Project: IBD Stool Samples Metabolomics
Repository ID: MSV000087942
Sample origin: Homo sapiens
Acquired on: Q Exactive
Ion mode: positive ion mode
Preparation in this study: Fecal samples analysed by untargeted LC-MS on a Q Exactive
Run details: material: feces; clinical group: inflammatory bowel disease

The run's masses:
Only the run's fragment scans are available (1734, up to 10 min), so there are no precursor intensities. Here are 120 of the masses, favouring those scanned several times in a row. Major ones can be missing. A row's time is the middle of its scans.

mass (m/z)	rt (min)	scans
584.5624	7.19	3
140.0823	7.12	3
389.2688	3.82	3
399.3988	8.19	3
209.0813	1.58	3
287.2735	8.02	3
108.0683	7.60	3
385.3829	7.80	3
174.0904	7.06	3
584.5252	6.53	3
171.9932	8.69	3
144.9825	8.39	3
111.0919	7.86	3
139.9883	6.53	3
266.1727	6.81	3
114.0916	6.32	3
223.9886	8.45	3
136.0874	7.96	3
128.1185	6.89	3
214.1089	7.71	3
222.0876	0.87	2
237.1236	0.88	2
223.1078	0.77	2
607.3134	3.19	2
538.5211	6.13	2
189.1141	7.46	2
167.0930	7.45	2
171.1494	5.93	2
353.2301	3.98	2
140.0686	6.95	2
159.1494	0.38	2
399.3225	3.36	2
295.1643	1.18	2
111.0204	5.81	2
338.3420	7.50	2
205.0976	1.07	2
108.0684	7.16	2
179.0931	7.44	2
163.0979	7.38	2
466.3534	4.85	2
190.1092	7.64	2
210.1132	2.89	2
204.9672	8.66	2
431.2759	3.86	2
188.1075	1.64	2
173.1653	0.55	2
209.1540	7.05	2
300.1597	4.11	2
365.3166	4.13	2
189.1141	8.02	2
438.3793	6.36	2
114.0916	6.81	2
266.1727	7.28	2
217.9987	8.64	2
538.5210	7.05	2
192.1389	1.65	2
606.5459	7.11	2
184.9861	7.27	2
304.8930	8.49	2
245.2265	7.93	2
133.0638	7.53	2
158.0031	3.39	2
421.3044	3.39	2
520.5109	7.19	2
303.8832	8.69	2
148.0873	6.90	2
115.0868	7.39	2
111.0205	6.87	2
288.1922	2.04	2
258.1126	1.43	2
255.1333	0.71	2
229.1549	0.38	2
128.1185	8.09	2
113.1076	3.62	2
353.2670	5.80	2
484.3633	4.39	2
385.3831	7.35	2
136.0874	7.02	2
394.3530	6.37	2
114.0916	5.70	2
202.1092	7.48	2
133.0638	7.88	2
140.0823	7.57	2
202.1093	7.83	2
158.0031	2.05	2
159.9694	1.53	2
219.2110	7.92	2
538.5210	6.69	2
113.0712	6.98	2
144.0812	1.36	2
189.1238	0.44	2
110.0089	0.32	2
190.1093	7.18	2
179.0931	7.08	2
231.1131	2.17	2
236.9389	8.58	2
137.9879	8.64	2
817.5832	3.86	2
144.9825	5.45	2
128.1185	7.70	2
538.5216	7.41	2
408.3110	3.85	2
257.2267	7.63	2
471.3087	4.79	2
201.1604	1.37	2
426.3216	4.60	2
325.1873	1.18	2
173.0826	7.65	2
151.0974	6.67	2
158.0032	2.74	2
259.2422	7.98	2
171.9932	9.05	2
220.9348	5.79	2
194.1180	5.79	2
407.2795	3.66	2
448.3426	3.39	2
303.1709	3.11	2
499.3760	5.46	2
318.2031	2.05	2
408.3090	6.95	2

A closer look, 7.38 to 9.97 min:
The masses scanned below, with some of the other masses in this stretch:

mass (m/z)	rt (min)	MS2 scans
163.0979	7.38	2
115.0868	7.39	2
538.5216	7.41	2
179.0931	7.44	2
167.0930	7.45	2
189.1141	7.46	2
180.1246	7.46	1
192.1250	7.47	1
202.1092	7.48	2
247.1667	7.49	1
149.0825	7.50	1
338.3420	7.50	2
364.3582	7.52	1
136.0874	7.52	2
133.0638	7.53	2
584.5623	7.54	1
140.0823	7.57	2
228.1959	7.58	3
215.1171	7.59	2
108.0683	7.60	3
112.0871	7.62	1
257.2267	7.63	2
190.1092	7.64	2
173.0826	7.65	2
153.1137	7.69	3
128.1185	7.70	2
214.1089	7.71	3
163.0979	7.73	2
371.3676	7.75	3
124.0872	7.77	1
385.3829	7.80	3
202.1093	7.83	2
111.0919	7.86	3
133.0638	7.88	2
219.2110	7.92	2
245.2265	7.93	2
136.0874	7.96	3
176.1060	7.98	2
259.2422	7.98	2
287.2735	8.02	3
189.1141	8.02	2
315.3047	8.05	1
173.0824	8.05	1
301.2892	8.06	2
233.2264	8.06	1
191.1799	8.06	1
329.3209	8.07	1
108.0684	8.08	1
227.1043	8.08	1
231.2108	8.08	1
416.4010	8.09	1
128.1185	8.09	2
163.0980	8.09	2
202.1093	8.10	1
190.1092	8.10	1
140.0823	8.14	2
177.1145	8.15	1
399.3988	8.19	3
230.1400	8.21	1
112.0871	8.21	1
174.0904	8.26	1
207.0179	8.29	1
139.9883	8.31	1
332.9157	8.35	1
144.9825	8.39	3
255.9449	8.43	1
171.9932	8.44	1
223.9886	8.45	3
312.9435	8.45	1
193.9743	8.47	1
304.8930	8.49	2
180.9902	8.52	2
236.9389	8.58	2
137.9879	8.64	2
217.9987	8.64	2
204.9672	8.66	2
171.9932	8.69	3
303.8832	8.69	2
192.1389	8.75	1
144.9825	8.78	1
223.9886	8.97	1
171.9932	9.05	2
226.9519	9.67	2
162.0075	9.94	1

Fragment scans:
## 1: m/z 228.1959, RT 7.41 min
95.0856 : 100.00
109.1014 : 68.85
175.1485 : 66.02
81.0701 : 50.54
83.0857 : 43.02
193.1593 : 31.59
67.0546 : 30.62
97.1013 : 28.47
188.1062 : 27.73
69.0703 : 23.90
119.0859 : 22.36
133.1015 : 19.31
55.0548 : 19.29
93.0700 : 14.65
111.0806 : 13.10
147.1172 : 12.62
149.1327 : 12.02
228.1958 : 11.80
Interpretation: Ion formula C13H26NO2+; adduct and structure open. Likely class: Fatty Acyls.
Peaks: 55.0548 = C4H7+ | 67.0546 = C5H7+ | 69.0703 = C5H9+ | 81.0701 = C6H9+ | 83.0857 = C6H11+ | 93.0700 = C7H9+ | 95.0856 = C7H11+ | 97.1013 = C7H13+ | 109.1014 = C8H13+ | 111.0806 = C7H11O+ | 119.0859 = C9H11+ | 133.1015 = C10H13+ | 147.1172 = C11H15+ | 149.1327 = C11H17+ | 175.1485 = C13H19+ loss of 2 H2O + NH3 | 193.1593 = C13H21O+ loss of H2O + NH3 | 228.1958 = C13H26NO2+ precursor

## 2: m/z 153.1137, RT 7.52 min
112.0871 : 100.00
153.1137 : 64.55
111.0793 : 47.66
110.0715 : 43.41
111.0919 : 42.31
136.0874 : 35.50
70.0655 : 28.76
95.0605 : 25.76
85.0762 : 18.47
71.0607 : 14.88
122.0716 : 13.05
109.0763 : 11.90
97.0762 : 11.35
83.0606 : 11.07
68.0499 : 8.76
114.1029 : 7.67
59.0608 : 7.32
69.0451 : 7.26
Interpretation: Ion formula C7H13N4+; adduct and structure open.
Peaks: 59.0608 = C2H7N2+ loss of C5H6N2 | 68.0499 = C4H6N+ loss of C3H7N3 | 69.0451 = C3H5N2+ loss of C4H8N2 | 70.0655 = C4H8N+ loss of C3H5N3 | 71.0607 = C3H7N2+ loss of C4H6N2 | 83.0606 = C4H7N2+ loss of C3H6N2 | 85.0762 = C4H9N2+ loss of C3H4N2 | 95.0605 = C5H7N2+ loss of C2H6N2 | 97.0762 = C5H9N2+ loss of C2H4N2 | 109.0763 = C6H9N2+ loss of CH4N2 | 110.0715 = C5H8N3+ loss of C2H5N | 111.0919 = C6H11N2+ loss of CH2N2 | 112.0871 = C5H10N3+ loss of C2H3N | 114.1029 = C5H12N3+ loss of C2HN | 122.0716 = C6H8N3+ loss of CH5N | 136.0874 = C7H10N3+ loss of NH3 | 153.1137 = C7H13N4+ precursor

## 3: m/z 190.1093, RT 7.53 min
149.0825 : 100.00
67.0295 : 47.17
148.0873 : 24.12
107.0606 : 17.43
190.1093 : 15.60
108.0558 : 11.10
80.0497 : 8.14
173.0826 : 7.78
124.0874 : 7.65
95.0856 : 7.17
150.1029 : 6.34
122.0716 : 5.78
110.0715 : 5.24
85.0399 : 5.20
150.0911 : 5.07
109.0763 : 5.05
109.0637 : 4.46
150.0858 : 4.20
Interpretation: Ion formula C9H12N5+; adduct and structure open.
Peaks: 67.0295 = C3H3N2+ | 80.0497 = C5H6N+ | 107.0606 = C6H7N2+ loss of C3H5N3 | 108.0558 = C5H6N3+ loss of C4H6N2 | 109.0763 = C6H9N2+ loss of C3H3N3 | 110.0715 = C5H8N3+ loss of C4H4N2 | 122.0716 = C6H8N3+ loss of C3H4N2 | 124.0874 = C6H10N3+ loss of C3H2N2 | 148.0873 = C8H10N3+ loss of CH2N2 | 149.0825 = C7H9N4+ loss of C2H3N | 150.1029 = C8H12N3+ loss of CN2 | 173.0826 = C9H9N4+ loss of NH3 | 190.1093 = C9H12N5+ precursor

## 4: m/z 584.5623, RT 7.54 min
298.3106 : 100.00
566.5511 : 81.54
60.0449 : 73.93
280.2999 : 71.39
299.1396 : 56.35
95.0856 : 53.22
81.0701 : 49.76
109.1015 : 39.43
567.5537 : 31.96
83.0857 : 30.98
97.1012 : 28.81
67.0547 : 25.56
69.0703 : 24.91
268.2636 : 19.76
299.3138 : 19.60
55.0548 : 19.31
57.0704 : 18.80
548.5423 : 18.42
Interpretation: Likely formula C36H73NO4 ([M+H]+, ion C36H74NO4+). Likely class: Sphingolipids.
Peaks: 55.0548 = C4H7+ | 57.0704 = C4H9+ | 60.0449 = C2H6NO+ | 67.0547 = C5H7+ | 69.0703 = C5H9+ | 81.0701 = C6H9+ | 83.0857 = C6H11+ | 95.0856 = C7H11+ | 97.1012 = C7H13+ | 109.1015 = C8H13+ | 268.2636 = C17H34NO+ | 280.2999 = C19H38N+ | 298.3106 = C19H40NO+ | 548.5423 = C36H70NO2+ loss of 2 H2O | 566.5511 = C36H72NO3+ loss of H2O

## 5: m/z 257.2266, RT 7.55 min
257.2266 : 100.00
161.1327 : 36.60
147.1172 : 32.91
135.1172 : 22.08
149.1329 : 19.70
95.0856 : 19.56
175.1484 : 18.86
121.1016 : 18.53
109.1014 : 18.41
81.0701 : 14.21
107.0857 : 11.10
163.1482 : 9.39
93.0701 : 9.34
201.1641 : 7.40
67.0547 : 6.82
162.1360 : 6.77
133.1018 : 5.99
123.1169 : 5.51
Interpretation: Ion formula C19H29+; adduct and structure open.
Structure candidates, most likely first: Androstane-3,17-diol, CC12CCC3C(CCC4CC(O)CCC43C)C1CCC2O as [M+H-2H2O]+ (0.34) | Androstenol, CC12C=CCC1C1CCC3CC(O)CCC3(C)C1CC2 as [M+H-H2O]+ (0.11) | CC12CCCC=C1CCC1C2CCC2(C)C(O)CCC12 as [M+H-H2O]+ (0.07) | CC12CCCCC1CCC1C2CC(O)C2(C)C(O)CCC12 as [M+H-2H2O]+ (0.04) | CC12CCCC1C1CCC3CC(O)CCC3(C)C1C(O)C2 as [M+H-2H2O]+ (0.03) | none of these (0.41)
Peaks: 67.0547 = C5H7+ | 81.0701 = C6H9+ | 93.0701 = C7H9+ | 95.0856 = C7H11+ | 107.0857 = C8H11+ | 109.1014 = C8H13+ | 121.1016 = C9H13+ | 123.1169 = C9H15+ | 133.1018 = C10H13+ | 135.1172 = C10H15+ | 147.1172 = C11H15+ | 149.1329 = C11H17+ | 161.1327 = C12H17+ loss of C7H12 | 163.1482 = C12H19+ loss of C7H10 | 175.1484 = C13H19+ loss of C6H10 | 201.1641 = C15H21+ loss of C4H8 | 257.2266 = C19H29+ precursor

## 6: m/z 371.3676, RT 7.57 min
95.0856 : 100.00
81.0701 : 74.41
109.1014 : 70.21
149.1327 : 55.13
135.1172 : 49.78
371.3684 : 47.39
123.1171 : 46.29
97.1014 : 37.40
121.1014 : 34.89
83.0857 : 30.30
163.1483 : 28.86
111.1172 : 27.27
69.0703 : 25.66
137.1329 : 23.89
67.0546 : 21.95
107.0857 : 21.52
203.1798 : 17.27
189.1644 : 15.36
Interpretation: Ion formula C27H47+; adduct and structure open. Likely class: Steroids and steroid derivatives.
Peaks: 67.0546 = C5H7+ | 69.0703 = C5H9+ | 81.0701 = C6H9+ | 83.0857 = C6H11+ | 95.0856 = C7H11+ | 97.1014 = C7H13+ | 107.0857 = C8H11+ | 109.1014 = C8H13+ | 111.1172 = C8H15+ | 121.1014 = C9H13+ | 123.1171 = C9H15+ | 135.1172 = C10H15+ | 137.1329 = C10H17+ | 149.1327 = C11H17+ | 163.1483 = C12H19+ | 189.1644 = C14H21+ | 203.1798 = C15H23+ | 371.3684 = C27H47+ precursor

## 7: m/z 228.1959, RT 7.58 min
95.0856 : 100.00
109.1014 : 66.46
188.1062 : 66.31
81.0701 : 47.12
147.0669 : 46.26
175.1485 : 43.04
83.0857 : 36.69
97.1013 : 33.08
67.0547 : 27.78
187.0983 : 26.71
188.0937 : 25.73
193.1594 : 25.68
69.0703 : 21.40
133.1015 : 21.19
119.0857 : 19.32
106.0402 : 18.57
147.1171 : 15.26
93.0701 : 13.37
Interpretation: Ion formula C13H26NO2+; adduct and structure open.
Peaks: 67.0547 = C5H7+ | 69.0703 = C5H9+ | 81.0701 = C6H9+ | 83.0857 = C6H11+ | 93.0701 = C7H9+ | 95.0856 = C7H11+ | 97.1013 = C7H13+ | 109.1014 = C8H13+ | 119.0857 = C9H11+ | 133.1015 = C10H13+ | 147.1171 = C11H15+ | 175.1485 = C13H19+ loss of 2 H2O + NH3 | 193.1594 = C13H21O+ loss of H2O + NH3

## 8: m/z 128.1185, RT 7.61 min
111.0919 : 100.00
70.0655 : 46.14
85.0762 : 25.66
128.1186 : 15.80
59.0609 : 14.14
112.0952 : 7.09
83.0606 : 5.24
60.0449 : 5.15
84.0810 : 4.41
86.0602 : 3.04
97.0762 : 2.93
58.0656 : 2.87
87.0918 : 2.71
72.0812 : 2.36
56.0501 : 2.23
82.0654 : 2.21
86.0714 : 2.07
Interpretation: Ion formula C6H14N3+; adduct and structure open.
Structure candidates for C6H13N3 [M+H]+, most likely first: 2-(2-methyl-4,5-dihydroimidazol-1-yl)ethanamine, CC1=NCCN1CCN (0.10) | none of these (0.90)
Peaks: 59.0609 = C2H7N2+ loss of C4H7N | 70.0655 = C4H8N+ loss of C2H6N2 | 83.0606 = C4H7N2+ loss of C2H7N | 84.0810 = C5H10N+ loss of CH4N2 | 85.0762 = C4H9N2+ loss of C2H5N | 111.0919 = C6H11N2+ loss of NH3 | 128.1186 = C6H14N3+ precursor

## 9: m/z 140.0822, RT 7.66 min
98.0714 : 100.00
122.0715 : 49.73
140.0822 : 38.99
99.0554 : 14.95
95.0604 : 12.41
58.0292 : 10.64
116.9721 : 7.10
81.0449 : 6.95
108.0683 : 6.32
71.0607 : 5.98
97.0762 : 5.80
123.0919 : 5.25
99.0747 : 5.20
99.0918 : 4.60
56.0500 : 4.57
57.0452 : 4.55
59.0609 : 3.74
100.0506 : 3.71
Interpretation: Likely formula C6H9N3O ([M+H]+, ion C6H10N3O+).
Peaks: 56.0500 = C3H6N+ loss of C3H4N2O | 57.0452 = C2H5N2+ loss of C4H5NO | 58.0292 = C2H4NO+ loss of C4H6N2 | 71.0607 = C3H7N2+ loss of C3H3NO | 81.0449 = C4H5N2+ loss of C2H5NO | 95.0604 = C5H7N2+ loss of CH3NO | 97.0762 = C5H9N2+ loss of HNCO | 98.0714 = C4H8N3+ loss of C2H2O | 99.0554 = C4H7N2O+ loss of C2H3N | 122.0715 = C6H8N3+ loss of H2O | 140.0822 = C6H10N3O+ precursor

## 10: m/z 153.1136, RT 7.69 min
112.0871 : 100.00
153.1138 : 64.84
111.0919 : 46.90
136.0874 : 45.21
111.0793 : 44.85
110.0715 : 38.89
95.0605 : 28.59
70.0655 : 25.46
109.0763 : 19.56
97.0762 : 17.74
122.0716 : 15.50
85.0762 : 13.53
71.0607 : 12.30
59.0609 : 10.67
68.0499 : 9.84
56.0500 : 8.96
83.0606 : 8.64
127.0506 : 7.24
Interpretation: Ion formula C7H13N4+; adduct and structure open.
Peaks: 56.0500 = C3H6N+ loss of C4H7N3 | 59.0609 = C2H7N2+ loss of C5H6N2 | 68.0499 = C4H6N+ loss of C3H7N3 | 70.0655 = C4H8N+ loss of C3H5N3 | 71.0607 = C3H7N2+ loss of C4H6N2 | 83.0606 = C4H7N2+ loss of C3H6N2 | 85.0762 = C4H9N2+ loss of C3H4N2 | 95.0605 = C5H7N2+ loss of C2H6N2 | 97.0762 = C5H9N2+ loss of C2H4N2 | 109.0763 = C6H9N2+ loss of CH4N2 | 110.0715 = C5H8N3+ loss of C2H5N | 111.0919 = C6H11N2+ loss of CH2N2 | 112.0871 = C5H10N3+ loss of C2H3N | 122.0716 = C6H8N3+ loss of CH5N | 136.0874 = C7H10N3+ loss of NH3 | 153.1138 = C7H13N4+ precursor

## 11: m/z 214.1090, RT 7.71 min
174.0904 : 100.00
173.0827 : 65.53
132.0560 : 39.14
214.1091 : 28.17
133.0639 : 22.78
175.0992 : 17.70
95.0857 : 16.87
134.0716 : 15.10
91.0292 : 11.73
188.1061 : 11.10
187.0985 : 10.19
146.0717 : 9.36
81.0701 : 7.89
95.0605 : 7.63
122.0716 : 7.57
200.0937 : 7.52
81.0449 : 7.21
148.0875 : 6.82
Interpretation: Ion formula C11H12N5+; adduct and structure open.
Peaks: 81.0449 = C4H5N2+ | 81.0701 = C6H9+ | 91.0292 = C5H3N2+ | 95.0605 = C5H7N2+ | 122.0716 = C6H8N3+ loss of C5H4N2 | 132.0560 = C7H6N3+ loss of C4H6N2 | 133.0639 = C7H7N3+• | 134.0716 = C7H8N3+ loss of C4H4N2 | 146.0717 = C8H8N3+ loss of C3H4N2 | 148.0875 = C8H10N3+ loss of C3H2N2 | 173.0827 = C9H9N4+ loss of C2H3N | 174.0904 = C9H10N4+• | 187.0985 = C10H11N4+ loss of HCN | 188.1061 = C10H12N4+• | 200.0937 = C10H10N5+ loss of CH2 | 214.1091 = C11H12N5+ precursor

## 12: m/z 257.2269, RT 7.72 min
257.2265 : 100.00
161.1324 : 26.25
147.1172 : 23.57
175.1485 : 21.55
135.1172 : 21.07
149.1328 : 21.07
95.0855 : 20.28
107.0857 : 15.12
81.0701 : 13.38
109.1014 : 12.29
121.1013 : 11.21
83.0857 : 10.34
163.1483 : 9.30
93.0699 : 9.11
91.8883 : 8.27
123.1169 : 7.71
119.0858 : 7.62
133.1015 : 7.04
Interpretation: Ion formula C19H29+; adduct and structure open.
Structure candidates, most likely first: Androstane-3,17-diol, CC12CCC3C(CCC4CC(O)CCC43C)C1CCC2O as [M+H-2H2O]+ (0.16) | CC12CCCC1C1CC=C3CC(O)CCC3(C)C1CC2 as [M+H-H2O]+ (0.09) | CC12CCCC=C1CCC1C2CCC2(C)C(O)CCC12 as [M+H-H2O]+ (0.09) | none of these (0.66)
Peaks: 81.0701 = C6H9+ | 83.0857 = C6H11+ | 93.0699 = C7H9+ | 95.0855 = C7H11+ | 107.0857 = C8H11+ | 109.1014 = C8H13+ | 119.0858 = C9H11+ | 121.1013 = C9H13+ | 123.1169 = C9H15+ | 133.1015 = C10H13+ | 135.1172 = C10H15+ | 147.1172 = C11H15+ | 149.1328 = C11H17+ | 161.1324 = C12H17+ loss of C7H12 | 163.1483 = C12H19+ loss of C7H10 | 175.1485 = C13H19+ loss of C6H10 | 257.2265 = C19H29+ precursor

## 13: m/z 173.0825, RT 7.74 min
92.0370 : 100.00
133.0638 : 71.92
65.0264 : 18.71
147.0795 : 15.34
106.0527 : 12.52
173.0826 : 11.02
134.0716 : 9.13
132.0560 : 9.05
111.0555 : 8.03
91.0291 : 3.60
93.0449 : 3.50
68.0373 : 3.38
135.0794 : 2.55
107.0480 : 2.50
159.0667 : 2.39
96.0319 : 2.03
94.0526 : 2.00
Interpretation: Ion formula C9H9N4+; adduct and structure open. May be an in-source fragment.
Peaks: 65.0264 = C4H3N+• | 92.0370 = C5H4N2+• | 106.0527 = C6H6N2+• | 132.0560 = C7H6N3+ loss of C2H3N | 133.0638 = C7H7N3+• | 134.0716 = C7H8N3+ loss of C2HN | 147.0795 = C8H9N3+• | 173.0826 = C9H9N4+ precursor

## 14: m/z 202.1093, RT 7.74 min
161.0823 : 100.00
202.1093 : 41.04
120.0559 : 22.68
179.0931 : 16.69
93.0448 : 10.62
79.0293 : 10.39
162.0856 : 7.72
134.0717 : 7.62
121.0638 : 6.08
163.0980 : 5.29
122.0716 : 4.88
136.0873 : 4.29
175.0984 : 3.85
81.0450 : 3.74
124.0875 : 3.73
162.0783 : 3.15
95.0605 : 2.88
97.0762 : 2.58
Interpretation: Ion formula C10H12N5+; adduct and structure open.
Peaks: 79.0293 = C4H3N2+ | 93.0448 = C5H5N2+ | 120.0559 = C6H6N3+ loss of C4H6N2 | 122.0716 = C6H8N3+ loss of C4H4N2 | 134.0717 = C7H8N3+ loss of C3H4N2 | 136.0873 = C7H10N3+ loss of C3H2N2 | 161.0823 = C8H9N4+ loss of C2H3N | 163.0980 = C8H11N4+ loss of C2HN | 202.1093 = C10H12N5+ precursor

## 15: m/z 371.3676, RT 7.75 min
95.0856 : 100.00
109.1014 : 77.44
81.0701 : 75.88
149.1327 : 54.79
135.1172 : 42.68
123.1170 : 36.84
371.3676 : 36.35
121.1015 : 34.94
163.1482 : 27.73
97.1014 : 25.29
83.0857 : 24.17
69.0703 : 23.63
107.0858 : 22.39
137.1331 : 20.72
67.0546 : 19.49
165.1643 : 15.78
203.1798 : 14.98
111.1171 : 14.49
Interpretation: Ion formula C27H47+; adduct and structure open.
Peaks: 67.0546 = C5H7+ | 69.0703 = C5H9+ | 81.0701 = C6H9+ | 83.0857 = C6H11+ | 95.0856 = C7H11+ | 97.1014 = C7H13+ | 107.0858 = C8H11+ | 109.1014 = C8H13+ | 111.1171 = C8H15+ | 121.1015 = C9H13+ | 123.1170 = C9H15+ | 135.1172 = C10H15+ | 137.1331 = C10H17+ | 149.1327 = C11H17+ | 163.1482 = C12H19+ | 165.1643 = C12H21+ | 203.1798 = C15H23+ | 371.3676 = C27H47+ precursor

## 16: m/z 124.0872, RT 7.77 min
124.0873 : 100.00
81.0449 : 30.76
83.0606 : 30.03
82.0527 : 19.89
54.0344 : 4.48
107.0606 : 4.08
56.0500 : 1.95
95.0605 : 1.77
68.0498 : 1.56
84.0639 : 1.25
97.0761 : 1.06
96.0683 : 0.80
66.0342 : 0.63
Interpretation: Ion formula C6H10N3+; adduct and structure open.
Peaks: 54.0344 = C3H4N+ loss of C3H6N2 | 56.0500 = C3H6N+ loss of C3H4N2 | 68.0498 = C4H6N+ loss of C2H4N2 | 81.0449 = C4H5N2+ loss of C2H5N | 83.0606 = C4H7N2+ loss of C2H3N | 95.0605 = C5H7N2+ loss of CH3N | 107.0606 = C6H7N2+ loss of NH3 | 124.0873 = C6H10N3+ precursor

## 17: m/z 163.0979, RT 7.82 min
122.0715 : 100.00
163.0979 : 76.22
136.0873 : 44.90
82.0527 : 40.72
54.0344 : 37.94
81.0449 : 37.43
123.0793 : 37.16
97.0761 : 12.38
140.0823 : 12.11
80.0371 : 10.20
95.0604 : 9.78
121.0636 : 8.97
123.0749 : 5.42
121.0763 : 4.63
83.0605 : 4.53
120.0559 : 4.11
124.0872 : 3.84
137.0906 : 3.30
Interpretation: Ion formula C8H11N4+; adduct and structure open.
Peaks: 54.0344 = C3H4N+ | 80.0371 = C4H4N2+• | 81.0449 = C4H5N2+ loss of C4H6N2 | 83.0605 = C4H7N2+ loss of C4H4N2 | 95.0604 = C5H7N2+ loss of C3H4N2 | 97.0761 = C5H9N2+ loss of C3H2N2 | 120.0559 = C6H6N3+ loss of C2H5N | 121.0763 = C7H9N2+ loss of CH2N2 | 122.0715 = C6H8N3+ loss of C2H3N | 123.0793 = C6H9N3+• | 136.0873 = C7H10N3+ loss of HCN | 163.0979 = C8H11N4+ precursor

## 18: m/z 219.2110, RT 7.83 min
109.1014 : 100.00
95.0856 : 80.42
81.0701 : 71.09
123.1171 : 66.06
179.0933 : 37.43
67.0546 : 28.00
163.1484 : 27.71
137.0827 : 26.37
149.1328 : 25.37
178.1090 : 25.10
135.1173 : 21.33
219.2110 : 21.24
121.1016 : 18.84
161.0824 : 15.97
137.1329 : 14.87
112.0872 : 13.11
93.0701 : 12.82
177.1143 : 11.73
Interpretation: Ion formula C16H27+; adduct and structure open.
Peaks: 67.0546 = C5H7+ | 81.0701 = C6H9+ | 93.0701 = C7H9+ | 95.0856 = C7H11+ | 109.1014 = C8H13+ | 121.1016 = C9H13+ loss of C7H14 | 123.1171 = C9H15+ loss of C7H12 | 135.1173 = C10H15+ loss of C6H12 | 137.1329 = C10H17+ loss of C6H10 | 149.1328 = C11H17+ loss of C5H10 | 163.1484 = C12H19+ loss of C4H8 | 219.2110 = C16H27+ precursor

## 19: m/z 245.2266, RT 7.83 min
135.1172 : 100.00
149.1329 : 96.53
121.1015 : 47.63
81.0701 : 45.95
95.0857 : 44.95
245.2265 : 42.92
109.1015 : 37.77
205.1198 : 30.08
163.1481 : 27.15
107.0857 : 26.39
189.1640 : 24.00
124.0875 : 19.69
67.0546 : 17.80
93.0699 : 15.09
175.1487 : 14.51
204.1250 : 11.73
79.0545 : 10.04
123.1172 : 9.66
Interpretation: Ion formula C18H29+; adduct and structure open.
Peaks: 67.0546 = C5H7+ | 79.0545 = C6H7+ | 81.0701 = C6H9+ | 93.0699 = C7H9+ | 95.0857 = C7H11+ | 107.0857 = C8H11+ | 109.1015 = C8H13+ | 121.1015 = C9H13+ | 123.1172 = C9H15+ | 135.1172 = C10H15+ | 149.1329 = C11H17+ loss of C7H12 | 163.1481 = C12H19+ loss of C6H10 | 175.1487 = C13H19+ loss of C5H10 | 189.1640 = C14H21+ loss of C4H8 | 245.2265 = C18H29+ precursor

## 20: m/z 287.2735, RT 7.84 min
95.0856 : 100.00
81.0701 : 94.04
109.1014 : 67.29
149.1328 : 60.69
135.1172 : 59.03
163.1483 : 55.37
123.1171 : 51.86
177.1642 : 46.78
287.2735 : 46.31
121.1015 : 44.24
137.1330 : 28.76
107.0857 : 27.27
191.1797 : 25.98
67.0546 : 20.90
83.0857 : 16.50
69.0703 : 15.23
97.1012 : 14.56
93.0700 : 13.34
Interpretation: Ion formula C21H35+; adduct and structure open.
Peaks: 67.0546 = C5H7+ | 69.0703 = C5H9+ | 81.0701 = C6H9+ | 83.0857 = C6H11+ | 93.0700 = C7H9+ | 95.0856 = C7H11+ | 97.1012 = C7H13+ | 107.0857 = C8H11+ | 109.1014 = C8H13+ | 121.1015 = C9H13+ | 123.1171 = C9H15+ | 135.1172 = C10H15+ | 137.1330 = C10H17+ | 149.1328 = C11H17+ | 163.1483 = C12H19+ | 177.1642 = C13H21+ | 191.1797 = C14H23+ loss of C7H12 | 287.2735 = C21H35+ precursor

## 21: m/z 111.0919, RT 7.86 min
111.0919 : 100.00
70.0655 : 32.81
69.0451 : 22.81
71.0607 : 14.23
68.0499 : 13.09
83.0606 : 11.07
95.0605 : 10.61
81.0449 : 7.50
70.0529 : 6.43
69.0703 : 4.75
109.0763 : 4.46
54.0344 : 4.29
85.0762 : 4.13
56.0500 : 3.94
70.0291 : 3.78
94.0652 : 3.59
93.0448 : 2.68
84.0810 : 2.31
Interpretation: Ion formula C6H11N2+; adduct and structure open.
Peaks: 54.0344 = C3H4N+ loss of C3H7N | 56.0500 = C3H6N+ loss of C3H5N | 68.0499 = C4H6N+ loss of C2H5N | 69.0451 = C3H5N2+ loss of C3H6 | 69.0703 = C5H9+ loss of CH2N2 | 70.0655 = C4H8N+ loss of C2H3N | 71.0607 = C3H7N2+ loss of C3H4 | 81.0449 = C4H5N2+ loss of C2H6 | 83.0606 = C4H7N2+ loss of C2H4 | 84.0810 = C5H10N+ loss of HCN | 85.0762 = C4H9N2+ loss of C2H2 | 94.0652 = C6H8N+ loss of NH3 | 95.0605 = C5H7N2+ loss of CH4 | 111.0919 = C6H11N2+ precursor

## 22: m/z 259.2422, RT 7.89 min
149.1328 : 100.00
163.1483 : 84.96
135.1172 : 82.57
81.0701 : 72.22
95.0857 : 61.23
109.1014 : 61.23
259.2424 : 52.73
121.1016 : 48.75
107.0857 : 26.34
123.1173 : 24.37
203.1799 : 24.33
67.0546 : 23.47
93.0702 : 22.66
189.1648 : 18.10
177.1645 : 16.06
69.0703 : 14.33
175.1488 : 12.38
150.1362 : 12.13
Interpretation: Ion formula C19H31+; adduct and structure open.
Peaks: 67.0546 = C5H7+ | 69.0703 = C5H9+ | 81.0701 = C6H9+ | 93.0702 = C7H9+ | 95.0857 = C7H11+ | 107.0857 = C8H11+ | 109.1014 = C8H13+ | 121.1016 = C9H13+ | 123.1173 = C9H15+ | 135.1172 = C10H15+ | 149.1328 = C11H17+ | 163.1483 = C12H19+ loss of C7H12 | 175.1488 = C13H19+ loss of C6H12 | 177.1645 = C13H21+ loss of C6H10 | 189.1648 = C14H21+ loss of C5H10 | 203.1799 = C15H23+ loss of C4H8 | 259.2424 = C19H31+ precursor

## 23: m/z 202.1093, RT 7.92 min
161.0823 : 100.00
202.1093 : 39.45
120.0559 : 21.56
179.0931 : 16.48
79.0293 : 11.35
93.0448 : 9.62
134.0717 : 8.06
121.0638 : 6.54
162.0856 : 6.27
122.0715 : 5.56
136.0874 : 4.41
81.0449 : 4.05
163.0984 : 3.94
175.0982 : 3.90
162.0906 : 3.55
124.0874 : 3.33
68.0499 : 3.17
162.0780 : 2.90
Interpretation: Ion formula C10H12N5+; adduct and structure open.
Peaks: 79.0293 = C4H3N2+ | 81.0449 = C4H5N2+ | 93.0448 = C5H5N2+ | 120.0559 = C6H6N3+ loss of C4H6N2 | 122.0715 = C6H8N3+ loss of C4H4N2 | 134.0717 = C7H8N3+ loss of C3H4N2 | 136.0874 = C7H10N3+ loss of C3H2N2 | 161.0823 = C8H9N4+ loss of C2H3N | 202.1093 = C10H12N5+ precursor

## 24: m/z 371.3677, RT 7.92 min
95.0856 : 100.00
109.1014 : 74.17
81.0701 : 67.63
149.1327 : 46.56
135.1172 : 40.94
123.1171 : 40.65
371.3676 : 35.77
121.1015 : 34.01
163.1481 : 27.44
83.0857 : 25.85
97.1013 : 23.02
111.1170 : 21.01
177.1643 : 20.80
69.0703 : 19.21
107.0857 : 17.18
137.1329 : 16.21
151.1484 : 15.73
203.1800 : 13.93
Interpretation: Ion formula C27H47+; adduct and structure open. Likely class: Steroids and steroid derivatives.
Peaks: 69.0703 = C5H9+ | 81.0701 = C6H9+ | 83.0857 = C6H11+ | 95.0856 = C7H11+ | 97.1013 = C7H13+ | 107.0857 = C8H11+ | 109.1014 = C8H13+ | 111.1170 = C8H15+ | 121.1015 = C9H13+ | 123.1171 = C9H15+ | 135.1172 = C10H15+ | 137.1329 = C10H17+ | 149.1327 = C11H17+ | 151.1484 = C11H19+ | 163.1481 = C12H19+ | 177.1643 = C13H21+ | 203.1800 = C15H23+ | 371.3676 = C27H47+ precursor

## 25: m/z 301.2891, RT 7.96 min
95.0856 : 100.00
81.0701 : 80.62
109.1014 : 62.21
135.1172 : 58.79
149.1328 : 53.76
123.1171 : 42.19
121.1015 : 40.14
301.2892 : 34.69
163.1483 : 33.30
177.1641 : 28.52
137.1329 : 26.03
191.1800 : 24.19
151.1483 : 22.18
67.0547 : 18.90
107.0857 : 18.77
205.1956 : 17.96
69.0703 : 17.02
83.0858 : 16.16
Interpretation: Ion formula C22H37+; adduct and structure open.
Peaks: 67.0547 = C5H7+ | 69.0703 = C5H9+ | 81.0701 = C6H9+ | 83.0858 = C6H11+ | 95.0856 = C7H11+ | 107.0857 = C8H11+ | 109.1014 = C8H13+ | 121.1015 = C9H13+ | 123.1171 = C9H15+ | 135.1172 = C10H15+ | 137.1329 = C10H17+ | 149.1328 = C11H17+ | 151.1483 = C11H19+ | 163.1483 = C12H19+ | 177.1641 = C13H21+ | 191.1800 = C14H23+ | 205.1956 = C15H25+ loss of C7H12 | 301.2892 = C22H37+ precursor

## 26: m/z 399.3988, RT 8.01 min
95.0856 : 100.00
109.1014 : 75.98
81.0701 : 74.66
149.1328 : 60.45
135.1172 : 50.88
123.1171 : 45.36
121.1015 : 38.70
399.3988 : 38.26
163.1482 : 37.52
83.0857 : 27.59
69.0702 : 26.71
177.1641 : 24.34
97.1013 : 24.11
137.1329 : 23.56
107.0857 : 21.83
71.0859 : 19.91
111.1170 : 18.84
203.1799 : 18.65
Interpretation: Ion formula C29H51+; adduct and structure open. Likely class: Steroids and steroid derivatives.
Peaks: 69.0702 = C5H9+ | 71.0859 = C5H11+ | 81.0701 = C6H9+ | 83.0857 = C6H11+ | 95.0856 = C7H11+ | 97.1013 = C7H13+ | 107.0857 = C8H11+ | 109.1014 = C8H13+ | 111.1170 = C8H15+ | 121.1015 = C9H13+ | 123.1171 = C9H15+ | 135.1172 = C10H15+ | 137.1329 = C10H17+ | 149.1328 = C11H17+ | 163.1482 = C12H19+ | 177.1641 = C13H21+ | 203.1799 = C15H23+ | 399.3988 = C29H51+ precursor

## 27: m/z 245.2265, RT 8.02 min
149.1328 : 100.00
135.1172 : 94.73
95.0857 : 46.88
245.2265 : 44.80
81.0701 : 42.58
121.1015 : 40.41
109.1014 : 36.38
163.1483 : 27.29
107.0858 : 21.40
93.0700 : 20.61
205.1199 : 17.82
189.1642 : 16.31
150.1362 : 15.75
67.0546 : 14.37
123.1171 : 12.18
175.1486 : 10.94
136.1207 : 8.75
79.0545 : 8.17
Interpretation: Ion formula C18H29+; adduct and structure open.
Peaks: 67.0546 = C5H7+ | 79.0545 = C6H7+ | 81.0701 = C6H9+ | 93.0700 = C7H9+ | 95.0857 = C7H11+ | 107.0858 = C8H11+ | 109.1014 = C8H13+ | 121.1015 = C9H13+ | 123.1171 = C9H15+ | 135.1172 = C10H15+ | 149.1328 = C11H17+ loss of C7H12 | 163.1483 = C12H19+ loss of C6H10 | 175.1486 = C13H19+ loss of C5H10 | 189.1642 = C14H21+ loss of C4H8 | 245.2265 = C18H29+ precursor

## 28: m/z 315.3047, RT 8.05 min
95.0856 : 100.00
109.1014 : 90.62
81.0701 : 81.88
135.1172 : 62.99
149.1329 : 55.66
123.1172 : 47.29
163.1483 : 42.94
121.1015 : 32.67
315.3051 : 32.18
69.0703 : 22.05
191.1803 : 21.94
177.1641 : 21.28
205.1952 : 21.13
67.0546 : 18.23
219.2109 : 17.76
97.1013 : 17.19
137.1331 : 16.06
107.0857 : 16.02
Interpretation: Ion formula C23H39+; adduct and structure open.
Peaks: 67.0546 = C5H7+ | 69.0703 = C5H9+ | 81.0701 = C6H9+ | 95.0856 = C7H11+ | 97.1013 = C7H13+ | 107.0857 = C8H11+ | 109.1014 = C8H13+ | 121.1015 = C9H13+ | 123.1172 = C9H15+ | 135.1172 = C10H15+ | 137.1331 = C10H17+ | 149.1329 = C11H17+ | 163.1483 = C12H19+ | 177.1641 = C13H21+ | 191.1803 = C14H23+ | 205.1952 = C15H25+ | 219.2109 = C16H27+ loss of C7H12 | 315.3051 = C23H39+ precursor

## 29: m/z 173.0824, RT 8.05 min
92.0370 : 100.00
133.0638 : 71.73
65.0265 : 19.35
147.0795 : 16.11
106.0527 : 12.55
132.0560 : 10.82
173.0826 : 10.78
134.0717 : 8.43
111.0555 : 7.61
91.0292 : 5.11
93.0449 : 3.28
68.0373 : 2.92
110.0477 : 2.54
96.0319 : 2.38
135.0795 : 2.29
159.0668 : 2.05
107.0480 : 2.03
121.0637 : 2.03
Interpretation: Ion formula C9H9N4+; adduct and structure open. May be an in-source fragment.
Peaks: 65.0265 = C4H3N+• | 91.0292 = C5H3N2+ loss of C4H6N2 | 92.0370 = C5H4N2+• | 106.0527 = C6H6N2+• | 132.0560 = C7H6N3+ loss of C2H3N | 133.0638 = C7H7N3+• | 134.0717 = C7H8N3+ loss of C2HN | 147.0795 = C8H9N3+• | 173.0826 = C9H9N4+ precursor

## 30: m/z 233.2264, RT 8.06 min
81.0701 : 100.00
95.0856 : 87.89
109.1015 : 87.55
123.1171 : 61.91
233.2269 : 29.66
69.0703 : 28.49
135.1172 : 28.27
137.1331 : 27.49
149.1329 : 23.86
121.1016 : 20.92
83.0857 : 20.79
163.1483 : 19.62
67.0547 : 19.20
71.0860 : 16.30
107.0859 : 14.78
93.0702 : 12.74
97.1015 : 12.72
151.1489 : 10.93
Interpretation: Ion formula C17H29+; adduct and structure open.
Peaks: 67.0547 = C5H7+ | 69.0703 = C5H9+ | 71.0860 = C5H11+ | 81.0701 = C6H9+ | 83.0857 = C6H11+ | 93.0702 = C7H9+ | 95.0856 = C7H11+ | 97.1015 = C7H13+ | 107.0859 = C8H11+ | 109.1015 = C8H13+ | 121.1016 = C9H13+ | 123.1171 = C9H15+ | 135.1172 = C10H15+ loss of C7H14 | 137.1331 = C10H17+ loss of C7H12 | 149.1329 = C11H17+ loss of C6H12 | 151.1489 = C11H19+ loss of C6H10 | 163.1483 = C12H19+ loss of C5H10 | 233.2269 = C17H29+ precursor

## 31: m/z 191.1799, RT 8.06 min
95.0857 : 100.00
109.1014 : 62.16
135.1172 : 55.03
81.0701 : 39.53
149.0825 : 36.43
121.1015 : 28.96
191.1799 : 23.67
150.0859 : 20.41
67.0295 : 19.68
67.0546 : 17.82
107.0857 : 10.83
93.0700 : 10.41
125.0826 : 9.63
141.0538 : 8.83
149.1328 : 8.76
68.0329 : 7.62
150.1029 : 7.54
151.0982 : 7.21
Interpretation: Ion formula C14H23+; adduct and structure open.
Peaks: 67.0546 = C5H7+ | 81.0701 = C6H9+ | 93.0700 = C7H9+ loss of C7H14 | 95.0857 = C7H11+ loss of C7H12 | 107.0857 = C8H11+ loss of C6H12 | 109.1014 = C8H13+ loss of C6H10 | 121.1015 = C9H13+ loss of C5H10 | 135.1172 = C10H15+ loss of C4H8 | 149.1328 = C11H17+ loss of C3H6 | 191.1799 = C14H23+ precursor

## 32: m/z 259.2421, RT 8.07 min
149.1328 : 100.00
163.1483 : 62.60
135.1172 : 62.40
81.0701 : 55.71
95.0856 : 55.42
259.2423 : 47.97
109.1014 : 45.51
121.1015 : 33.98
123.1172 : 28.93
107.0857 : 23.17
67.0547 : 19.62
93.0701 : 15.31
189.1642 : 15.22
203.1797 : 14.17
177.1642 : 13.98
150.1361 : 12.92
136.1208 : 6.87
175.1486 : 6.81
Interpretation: Ion formula C19H31+; adduct and structure open.
Peaks: 67.0547 = C5H7+ | 81.0701 = C6H9+ | 93.0701 = C7H9+ | 95.0856 = C7H11+ | 107.0857 = C8H11+ | 109.1014 = C8H13+ | 121.1015 = C9H13+ | 123.1172 = C9H15+ | 135.1172 = C10H15+ | 149.1328 = C11H17+ | 163.1483 = C12H19+ loss of C7H12 | 175.1486 = C13H19+ loss of C6H12 | 177.1642 = C13H21+ loss of C6H10 | 189.1642 = C14H21+ loss of C5H10 | 203.1797 = C15H23+ loss of C4H8 | 259.2423 = C19H31+ precursor

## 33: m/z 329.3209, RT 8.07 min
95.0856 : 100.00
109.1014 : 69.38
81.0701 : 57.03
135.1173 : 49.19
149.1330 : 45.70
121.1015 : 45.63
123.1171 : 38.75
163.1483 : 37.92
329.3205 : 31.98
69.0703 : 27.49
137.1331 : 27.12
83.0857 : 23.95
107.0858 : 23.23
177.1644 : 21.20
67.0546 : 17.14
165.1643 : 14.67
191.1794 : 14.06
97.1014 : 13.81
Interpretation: Ion formula C24H41+; adduct and structure open.
Peaks: 67.0546 = C5H7+ | 69.0703 = C5H9+ | 81.0701 = C6H9+ | 83.0857 = C6H11+ | 95.0856 = C7H11+ | 97.1014 = C7H13+ | 107.0858 = C8H11+ | 109.1014 = C8H13+ | 121.1015 = C9H13+ | 123.1171 = C9H15+ | 135.1173 = C10H15+ | 137.1331 = C10H17+ | 149.1330 = C11H17+ | 163.1483 = C12H19+ | 165.1643 = C12H21+ | 177.1644 = C13H21+ | 191.1794 = C14H23+ | 329.3205 = C24H41+ precursor

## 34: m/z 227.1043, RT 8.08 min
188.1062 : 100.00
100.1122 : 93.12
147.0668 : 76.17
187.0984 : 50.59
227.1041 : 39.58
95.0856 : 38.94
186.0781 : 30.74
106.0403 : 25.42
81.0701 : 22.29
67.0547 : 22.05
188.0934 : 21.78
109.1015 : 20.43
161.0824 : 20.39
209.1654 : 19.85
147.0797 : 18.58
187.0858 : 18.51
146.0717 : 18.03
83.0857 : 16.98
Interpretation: Low-mass fragments fit 147.0668 C7H7N4+, 146.0717 C8H8N3+, 109.1015 C8H13+, 106.0403 C5H4N3+, 100.1122 C6H14N+, 95.0856 C7H11+, 83.0857 C6H11+, 81.0701 C6H9+, 67.0547 C5H7+.

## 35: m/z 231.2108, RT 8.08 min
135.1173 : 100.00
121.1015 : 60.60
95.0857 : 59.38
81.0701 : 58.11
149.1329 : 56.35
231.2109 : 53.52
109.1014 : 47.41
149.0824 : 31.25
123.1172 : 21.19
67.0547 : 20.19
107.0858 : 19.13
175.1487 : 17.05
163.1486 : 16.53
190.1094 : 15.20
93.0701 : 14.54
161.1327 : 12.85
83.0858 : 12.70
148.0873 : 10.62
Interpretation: Ion formula C17H27+; adduct and structure open.
Structure candidates for C17H28O [M+H-H2O]+, most likely first: OC1(C2CCC3CCCCC3C2)C2CCCCC21 (0.05) | 8-(cyclohepten-1-yl)spiro[4.5]decan-8-ol, OC1(C2=CCCCCC2)CCC2(CCCC2)CC1 (0.05) | di(cycloocten-1-yl)methanol, OC(C1=CCCCCCC1)C1=CCCCCCC1 (0.04) | none of these (0.86)
Peaks: 67.0547 = C5H7+ | 81.0701 = C6H9+ | 83.0858 = C6H11+ | 93.0701 = C7H9+ | 95.0857 = C7H11+ | 107.0858 = C8H11+ | 109.1014 = C8H13+ | 121.1015 = C9H13+ | 123.1172 = C9H15+ | 135.1173 = C10H15+ loss of C7H12 | 149.1329 = C11H17+ loss of C6H10 | 161.1327 = C12H17+ loss of C5H10 | 163.1486 = C12H19+ loss of C5H8 | 175.1487 = C13H19+ loss of C4H8 | 231.2109 = C17H27+ precursor

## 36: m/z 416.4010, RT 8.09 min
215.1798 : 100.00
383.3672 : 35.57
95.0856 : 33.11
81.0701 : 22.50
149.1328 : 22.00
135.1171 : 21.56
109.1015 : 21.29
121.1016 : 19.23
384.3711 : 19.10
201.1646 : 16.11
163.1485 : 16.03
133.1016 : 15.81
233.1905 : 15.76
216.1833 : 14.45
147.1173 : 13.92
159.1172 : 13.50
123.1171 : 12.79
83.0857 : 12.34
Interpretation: Low-mass fragments fit 163.1485 C12H19+, 159.1172 C12H15+, 149.1328 C11H17+, 147.1173 C11H15+, 135.1171 C10H15+, 133.1016 C10H13+, 123.1171 C9H15+, 121.1016 C9H13+, 109.1015 C8H13+, 95.0856 C7H11+, 83.0857 C6H11+, 81.0701 C6H9+.

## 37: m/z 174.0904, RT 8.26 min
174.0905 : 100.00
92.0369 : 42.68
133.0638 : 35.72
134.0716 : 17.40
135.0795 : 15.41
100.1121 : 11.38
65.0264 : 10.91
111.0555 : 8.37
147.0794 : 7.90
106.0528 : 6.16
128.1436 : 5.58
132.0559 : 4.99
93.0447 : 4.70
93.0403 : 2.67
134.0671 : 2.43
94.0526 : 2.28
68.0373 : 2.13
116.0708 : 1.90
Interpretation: Mass differences fit HCN to 147.0794. Low-mass fragments fit 134.0716 C7H8N3+, 132.0559 C7H6N3+, 100.1121 C6H14N+.

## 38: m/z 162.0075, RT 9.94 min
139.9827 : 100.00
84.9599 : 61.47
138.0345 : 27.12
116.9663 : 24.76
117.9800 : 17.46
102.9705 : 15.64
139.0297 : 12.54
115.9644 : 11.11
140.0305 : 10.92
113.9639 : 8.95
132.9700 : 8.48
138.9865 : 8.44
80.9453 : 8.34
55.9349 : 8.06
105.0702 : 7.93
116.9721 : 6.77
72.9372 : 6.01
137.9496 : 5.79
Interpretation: Likely inorganic or metal-containing ion.

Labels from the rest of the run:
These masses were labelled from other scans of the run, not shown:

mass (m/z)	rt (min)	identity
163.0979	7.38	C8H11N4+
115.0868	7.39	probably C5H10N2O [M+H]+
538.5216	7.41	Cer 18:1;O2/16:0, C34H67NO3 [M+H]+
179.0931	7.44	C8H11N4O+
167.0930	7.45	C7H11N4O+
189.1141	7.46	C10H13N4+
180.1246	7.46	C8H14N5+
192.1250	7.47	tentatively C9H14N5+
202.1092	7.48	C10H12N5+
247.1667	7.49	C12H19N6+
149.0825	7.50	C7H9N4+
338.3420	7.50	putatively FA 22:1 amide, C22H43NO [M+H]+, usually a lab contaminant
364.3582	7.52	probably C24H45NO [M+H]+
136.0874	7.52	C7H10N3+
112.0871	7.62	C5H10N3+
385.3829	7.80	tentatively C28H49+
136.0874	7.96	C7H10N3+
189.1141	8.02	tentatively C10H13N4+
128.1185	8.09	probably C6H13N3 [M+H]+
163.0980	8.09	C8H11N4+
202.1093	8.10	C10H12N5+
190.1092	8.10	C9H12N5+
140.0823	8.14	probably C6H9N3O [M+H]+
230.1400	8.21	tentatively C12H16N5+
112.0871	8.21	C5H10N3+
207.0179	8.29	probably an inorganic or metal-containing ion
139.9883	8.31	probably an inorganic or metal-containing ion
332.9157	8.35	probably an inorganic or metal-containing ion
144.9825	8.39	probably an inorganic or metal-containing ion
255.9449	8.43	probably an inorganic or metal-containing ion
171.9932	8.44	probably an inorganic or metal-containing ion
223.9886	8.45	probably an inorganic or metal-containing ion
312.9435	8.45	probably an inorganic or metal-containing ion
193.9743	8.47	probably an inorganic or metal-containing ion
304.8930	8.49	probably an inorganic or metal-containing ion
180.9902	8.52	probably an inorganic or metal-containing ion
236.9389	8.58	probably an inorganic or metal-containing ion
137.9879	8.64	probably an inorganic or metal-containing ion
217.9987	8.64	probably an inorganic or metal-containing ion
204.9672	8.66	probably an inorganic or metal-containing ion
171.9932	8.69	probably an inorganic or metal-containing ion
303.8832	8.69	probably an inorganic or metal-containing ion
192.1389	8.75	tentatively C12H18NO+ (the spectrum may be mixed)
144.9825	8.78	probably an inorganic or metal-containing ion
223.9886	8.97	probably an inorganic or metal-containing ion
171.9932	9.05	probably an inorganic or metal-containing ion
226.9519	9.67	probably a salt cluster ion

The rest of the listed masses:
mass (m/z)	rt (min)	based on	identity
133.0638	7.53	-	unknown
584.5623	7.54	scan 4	probably C36H73NO4 [M+H]+
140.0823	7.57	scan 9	probably C6H9N3O [M+H]+
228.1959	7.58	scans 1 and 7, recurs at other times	C13H26NO2+ (perhaps background, or a peak's tail)
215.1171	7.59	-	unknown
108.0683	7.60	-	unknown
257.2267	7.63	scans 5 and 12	C19H29+
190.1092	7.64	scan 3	C9H12N5+
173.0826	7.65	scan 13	probably C9H9N4+
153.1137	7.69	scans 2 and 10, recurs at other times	C7H13N4+ (perhaps background, or a peak's tail)
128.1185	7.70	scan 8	C6H14N3+
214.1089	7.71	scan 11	C11H12N5+
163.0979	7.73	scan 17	C8H11N4+
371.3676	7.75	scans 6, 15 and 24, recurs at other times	C27H47+ (perhaps background, or a peak's tail)
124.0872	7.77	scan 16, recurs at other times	C6H10N3+ (perhaps background, or a peak's tail)
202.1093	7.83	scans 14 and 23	C10H12N5+
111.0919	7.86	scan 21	C6H11N2+
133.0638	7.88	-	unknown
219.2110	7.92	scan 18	C16H27+
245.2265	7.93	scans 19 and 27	C18H29+
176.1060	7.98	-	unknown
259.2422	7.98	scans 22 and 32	C19H31+
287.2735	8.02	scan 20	C21H35+
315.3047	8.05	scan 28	C23H39+
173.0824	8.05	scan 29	probably C9H9N4+
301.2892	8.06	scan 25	C22H37+
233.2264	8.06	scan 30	C17H29+
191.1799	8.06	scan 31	C14H23+
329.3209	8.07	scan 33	C24H41+
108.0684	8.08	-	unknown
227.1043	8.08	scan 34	unknown
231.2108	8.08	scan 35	C17H27+
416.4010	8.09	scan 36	unknown
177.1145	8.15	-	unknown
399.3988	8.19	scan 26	C29H51+
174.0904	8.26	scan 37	unknown
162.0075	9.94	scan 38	probably an inorganic or metal-containing ion